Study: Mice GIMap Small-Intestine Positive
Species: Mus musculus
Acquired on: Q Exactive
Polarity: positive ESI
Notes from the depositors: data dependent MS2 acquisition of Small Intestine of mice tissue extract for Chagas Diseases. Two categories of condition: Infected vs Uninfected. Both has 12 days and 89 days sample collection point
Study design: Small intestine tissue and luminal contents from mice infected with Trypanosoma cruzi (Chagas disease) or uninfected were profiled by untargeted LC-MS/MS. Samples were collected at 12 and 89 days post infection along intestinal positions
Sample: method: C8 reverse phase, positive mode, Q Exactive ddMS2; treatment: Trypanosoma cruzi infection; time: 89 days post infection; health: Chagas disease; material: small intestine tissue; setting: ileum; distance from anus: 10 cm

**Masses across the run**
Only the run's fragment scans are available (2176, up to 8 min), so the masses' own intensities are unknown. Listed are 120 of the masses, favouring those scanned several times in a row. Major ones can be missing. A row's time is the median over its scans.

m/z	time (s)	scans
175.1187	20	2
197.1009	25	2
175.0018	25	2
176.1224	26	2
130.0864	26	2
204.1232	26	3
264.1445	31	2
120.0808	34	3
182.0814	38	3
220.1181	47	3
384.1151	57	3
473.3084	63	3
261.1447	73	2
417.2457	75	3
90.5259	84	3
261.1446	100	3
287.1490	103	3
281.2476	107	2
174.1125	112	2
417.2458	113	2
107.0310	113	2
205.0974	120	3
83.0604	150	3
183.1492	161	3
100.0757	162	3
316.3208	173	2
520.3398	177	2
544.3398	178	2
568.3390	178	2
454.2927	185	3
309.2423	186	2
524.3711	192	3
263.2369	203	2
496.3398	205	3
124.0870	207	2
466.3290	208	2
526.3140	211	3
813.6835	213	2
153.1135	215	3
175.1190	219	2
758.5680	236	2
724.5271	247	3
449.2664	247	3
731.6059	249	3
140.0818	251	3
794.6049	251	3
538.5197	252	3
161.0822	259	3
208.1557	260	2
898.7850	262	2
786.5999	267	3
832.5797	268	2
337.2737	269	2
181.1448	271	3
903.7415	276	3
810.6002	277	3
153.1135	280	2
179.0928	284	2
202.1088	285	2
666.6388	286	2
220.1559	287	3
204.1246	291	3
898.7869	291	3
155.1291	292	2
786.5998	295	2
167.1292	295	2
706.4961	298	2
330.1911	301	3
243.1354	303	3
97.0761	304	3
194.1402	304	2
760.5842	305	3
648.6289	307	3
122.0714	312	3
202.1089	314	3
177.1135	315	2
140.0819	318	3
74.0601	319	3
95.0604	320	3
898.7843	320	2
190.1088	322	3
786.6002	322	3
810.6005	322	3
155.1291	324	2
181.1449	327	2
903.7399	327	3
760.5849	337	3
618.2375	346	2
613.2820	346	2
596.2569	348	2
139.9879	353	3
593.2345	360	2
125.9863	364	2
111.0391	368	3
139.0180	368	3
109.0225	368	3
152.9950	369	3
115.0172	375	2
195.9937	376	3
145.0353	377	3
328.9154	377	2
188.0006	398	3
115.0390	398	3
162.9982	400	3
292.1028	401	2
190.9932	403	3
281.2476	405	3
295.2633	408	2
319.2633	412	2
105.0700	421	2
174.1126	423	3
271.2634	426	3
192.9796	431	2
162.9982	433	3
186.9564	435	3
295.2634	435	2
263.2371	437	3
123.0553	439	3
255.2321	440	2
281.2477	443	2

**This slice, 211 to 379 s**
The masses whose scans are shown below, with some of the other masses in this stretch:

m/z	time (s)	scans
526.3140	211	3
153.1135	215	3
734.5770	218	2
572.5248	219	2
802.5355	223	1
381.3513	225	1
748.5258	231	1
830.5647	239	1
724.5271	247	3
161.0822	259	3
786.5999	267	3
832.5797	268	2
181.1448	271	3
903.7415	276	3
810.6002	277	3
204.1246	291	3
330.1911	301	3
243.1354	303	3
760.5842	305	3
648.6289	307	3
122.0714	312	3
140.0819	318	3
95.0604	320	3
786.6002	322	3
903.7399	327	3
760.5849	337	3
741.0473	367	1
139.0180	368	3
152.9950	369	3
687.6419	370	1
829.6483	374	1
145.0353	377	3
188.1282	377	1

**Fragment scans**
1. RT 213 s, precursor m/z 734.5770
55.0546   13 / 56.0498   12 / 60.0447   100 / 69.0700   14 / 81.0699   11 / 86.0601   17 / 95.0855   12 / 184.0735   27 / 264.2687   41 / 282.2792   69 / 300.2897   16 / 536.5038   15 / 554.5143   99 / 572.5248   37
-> C40H80NO10+; most likely C40H79NO10 as [M+H]+. No structure assigned. Estimated probability 0.97.
Peak assignments:
- 572.5248 C34H70NO5+
- 554.5143 C34H68NO4+
- 536.5038 C34H66NO3+
- 300.2897 C18H38NO2+
- 282.2792 C18H36NO+
- 264.2687 C18H34N+
- 95.0855 C7H11+
- 86.0601 C4H8NO+
- 81.0699 C6H9+
- 69.0700 C5H9+
- 60.0447 C2H6NO+
- 56.0498 C3H6N+
- 55.0546 C4H7+

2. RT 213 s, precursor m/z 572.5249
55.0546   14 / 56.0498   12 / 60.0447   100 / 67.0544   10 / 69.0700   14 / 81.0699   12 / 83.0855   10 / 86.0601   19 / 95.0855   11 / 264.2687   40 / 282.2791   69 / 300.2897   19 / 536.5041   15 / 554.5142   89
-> Composition C34H70NO5+; not identified further. Estimated probability 1.00. Likely class: Sphingolipids.
Peak assignments:
- 554.5142 C34H68NO4+ (H2O lost)
- 536.5041 C34H66NO3+ (2 H2O lost)
- 300.2897 C18H38NO2+
- 282.2791 C18H36NO+
- 264.2687 C18H34N+
- 95.0855 C7H11+
- 86.0601 C4H8NO+
- 83.0855 C6H11+
- 81.0699 C6H9+
- 69.0700 C5H9+
- 67.0544 C5H7+
- 60.0447 C2H6NO+
- 56.0498 C3H6N+
- 55.0546 C4H7+

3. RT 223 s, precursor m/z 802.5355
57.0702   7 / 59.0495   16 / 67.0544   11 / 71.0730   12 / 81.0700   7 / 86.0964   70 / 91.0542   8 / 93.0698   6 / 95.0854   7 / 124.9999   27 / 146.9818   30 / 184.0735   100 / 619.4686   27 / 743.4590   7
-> Composition C44H78NNaO8P+; not identified further. Estimated probability 0.97. Likely class: Glycerophospholipids.
Peak assignments:
- 146.9818 C2H5NaO4P+
- 95.0854 C7H11+
- 93.0698 C7H9+
- 91.0542 C7H7+
- 86.0964 C5H12N+
- 81.0700 C6H9+
- 67.0544 C5H7+
- 59.0495 C3H7O+
- 57.0702 C4H9+

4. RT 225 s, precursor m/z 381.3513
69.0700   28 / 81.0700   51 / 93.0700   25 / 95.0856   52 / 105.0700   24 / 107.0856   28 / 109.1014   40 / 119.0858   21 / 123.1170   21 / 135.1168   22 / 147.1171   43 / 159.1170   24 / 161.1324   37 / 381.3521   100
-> Composition C28H45+; not identified further. Estimated probability 0.99. Likely class: Steroids and steroid derivatives.
Peak assignments:
- 381.3521 C28H45+ precursor
- 161.1324 C12H17+
- 159.1170 C12H15+
- 147.1171 C11H15+
- 135.1168 C10H15+
- 123.1170 C9H15+
- 119.0858 C9H11+
- 109.1014 C8H13+
- 107.0856 C8H11+
- 105.0700 C8H9+
- 95.0856 C7H11+
- 93.0700 C7H9+
- 81.0700 C6H9+
- 69.0700 C5H9+

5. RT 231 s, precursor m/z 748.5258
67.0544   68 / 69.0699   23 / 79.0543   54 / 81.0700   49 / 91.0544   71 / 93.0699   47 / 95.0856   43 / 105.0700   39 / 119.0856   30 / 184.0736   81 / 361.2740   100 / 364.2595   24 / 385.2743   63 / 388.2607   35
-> Composition C43H75NO7P+; not identified further. Estimated probability 0.99. Likely class: Glycerophospholipids.
Peak assignments:
- 388.2607 C20H39NO4P+
- 385.2743 C25H37O3+
- 361.2740 C23H37O3+
- 184.0736 C5H15NO4P+
- 119.0856 C9H11+
- 105.0700 C8H9+
- 95.0856 C7H11+
- 93.0699 C7H9+
- 91.0544 C7H7+
- 81.0700 C6H9+
- 79.0543 C6H7+
- 69.0699 C5H9+
- 67.0544 C5H7+

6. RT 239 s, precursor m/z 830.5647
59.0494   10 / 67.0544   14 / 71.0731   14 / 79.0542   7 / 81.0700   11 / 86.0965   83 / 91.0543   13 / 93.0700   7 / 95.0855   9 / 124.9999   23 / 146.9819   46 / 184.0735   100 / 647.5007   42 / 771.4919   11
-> Composition C46H82NNaO8P+; not identified further. Estimated probability 0.92. Likely class: Glycerophospholipids.
Peak assignments:
- 771.4919 C43H73NaO8P+ (C3H9N lost)
- 146.9819 C2H5NaO4P+
- 95.0855 C7H11+
- 93.0700 C7H9+
- 91.0543 C7H7+
- 86.0965 C5H12N+
- 81.0700 C6H9+
- 79.0542 C6H7+
- 67.0544 C5H7+
- 59.0494 C3H7O+

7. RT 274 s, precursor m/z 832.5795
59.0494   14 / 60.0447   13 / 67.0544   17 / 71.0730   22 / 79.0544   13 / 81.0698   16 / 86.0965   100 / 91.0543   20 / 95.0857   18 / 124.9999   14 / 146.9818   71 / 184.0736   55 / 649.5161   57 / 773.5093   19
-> Tentative composition C46H84NNaO8P+. Estimated probability 0.57. Likely class: Glycerophospholipids.
Peak assignments:
- 773.5093 C43H75NaO8P+ (C3H9N lost)
- 146.9818 C2H5NaO4P+
- 95.0857 C7H11+
- 91.0543 C7H7+
- 86.0965 C5H12N+
- 81.0698 C6H9+
- 79.0544 C6H7+
- 67.0544 C5H7+
- 60.0447 C2H6NO+
- 59.0494 C3H7O+

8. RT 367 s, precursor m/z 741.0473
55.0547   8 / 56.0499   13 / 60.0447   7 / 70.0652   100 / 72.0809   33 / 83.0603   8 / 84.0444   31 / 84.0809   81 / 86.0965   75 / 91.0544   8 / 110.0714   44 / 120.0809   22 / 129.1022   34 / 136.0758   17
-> Low-mass fragments fit 136.0758 C8H10NO+, 129.1022 C6H13N2O+, 120.0809 C8H10N+, 110.0714 C5H8N3+, 91.0544 C7H7+, 86.0965 C5H12N+, 84.0809 C5H10N+, 84.0444 C4H6NO+, 83.0603 C4H7N2+, 72.0809 C4H10N+, 70.0652 C4H8N+, 60.0447 C2H6NO+, 56.0499 C3H6N+, 55.0547 C4H7+.

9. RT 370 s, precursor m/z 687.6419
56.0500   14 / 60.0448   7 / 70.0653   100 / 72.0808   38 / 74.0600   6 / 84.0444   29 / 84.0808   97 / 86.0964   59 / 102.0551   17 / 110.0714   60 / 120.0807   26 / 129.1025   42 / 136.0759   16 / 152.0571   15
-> Low-mass fragments fit 136.0759 C8H10NO+, 129.1025 C6H13N2O+, 120.0807 C8H10N+, 110.0714 C5H8N3+, 102.0551 C4H8NO2+, 86.0964 C5H12N+, 84.0808 C5H10N+, 84.0444 C4H6NO+, 74.0600 C3H8NO+, 72.0808 C4H10N+, 70.0653 C4H8N+, 60.0448 C2H6NO+, 56.0500 C3H6N+.

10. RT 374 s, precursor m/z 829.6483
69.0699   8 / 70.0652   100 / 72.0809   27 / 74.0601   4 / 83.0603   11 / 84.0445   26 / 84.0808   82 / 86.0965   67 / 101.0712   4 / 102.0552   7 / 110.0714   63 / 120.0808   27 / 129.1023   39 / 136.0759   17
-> Low-mass fragments fit 136.0759 C8H10NO+, 129.1023 C6H13N2O+, 120.0808 C8H10N+, 110.0714 C5H8N3+, 102.0552 C4H8NO2+, 86.0965 C5H12N+, 84.0808 C5H10N+, 84.0445 C4H6NO+, 83.0603 C4H7N2+, 72.0809 C4H10N+, 70.0652 C4H8N+, 69.0699 C5H9+.

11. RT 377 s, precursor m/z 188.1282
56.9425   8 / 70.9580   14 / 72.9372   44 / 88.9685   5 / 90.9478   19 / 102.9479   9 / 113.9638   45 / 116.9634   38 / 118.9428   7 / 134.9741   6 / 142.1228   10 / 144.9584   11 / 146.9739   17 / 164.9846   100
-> Tentative composition C9H18NO3+. Much of the strong signal is not assigned to this ion.

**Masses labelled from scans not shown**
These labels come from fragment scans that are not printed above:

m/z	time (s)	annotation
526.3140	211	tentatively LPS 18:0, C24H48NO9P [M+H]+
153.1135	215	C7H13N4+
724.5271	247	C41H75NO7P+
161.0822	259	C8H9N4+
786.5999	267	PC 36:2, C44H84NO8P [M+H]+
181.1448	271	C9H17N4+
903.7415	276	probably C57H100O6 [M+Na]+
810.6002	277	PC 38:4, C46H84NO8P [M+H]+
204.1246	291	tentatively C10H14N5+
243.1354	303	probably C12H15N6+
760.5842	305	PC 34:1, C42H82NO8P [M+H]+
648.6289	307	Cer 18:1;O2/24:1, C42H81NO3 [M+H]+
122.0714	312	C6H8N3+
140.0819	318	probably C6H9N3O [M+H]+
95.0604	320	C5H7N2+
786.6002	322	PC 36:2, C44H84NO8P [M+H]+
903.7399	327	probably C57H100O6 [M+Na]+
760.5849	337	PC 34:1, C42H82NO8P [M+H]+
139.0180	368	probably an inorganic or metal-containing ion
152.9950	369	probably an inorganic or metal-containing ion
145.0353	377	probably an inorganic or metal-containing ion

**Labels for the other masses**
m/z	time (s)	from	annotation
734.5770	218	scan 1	probably C40H79NO10 [M+H]+
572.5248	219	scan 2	C34H70NO5+
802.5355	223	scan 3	C44H78NNaO8P+
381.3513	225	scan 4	C28H45+
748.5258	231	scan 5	C43H75NO7P+
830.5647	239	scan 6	C46H82NNaO8P+
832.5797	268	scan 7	tentatively C46H84NNaO8P+
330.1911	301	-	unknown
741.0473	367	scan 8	unknown
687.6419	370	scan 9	unknown
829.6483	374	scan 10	unknown
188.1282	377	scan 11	tentatively C9H18NO3+ (the spectrum may be mixed)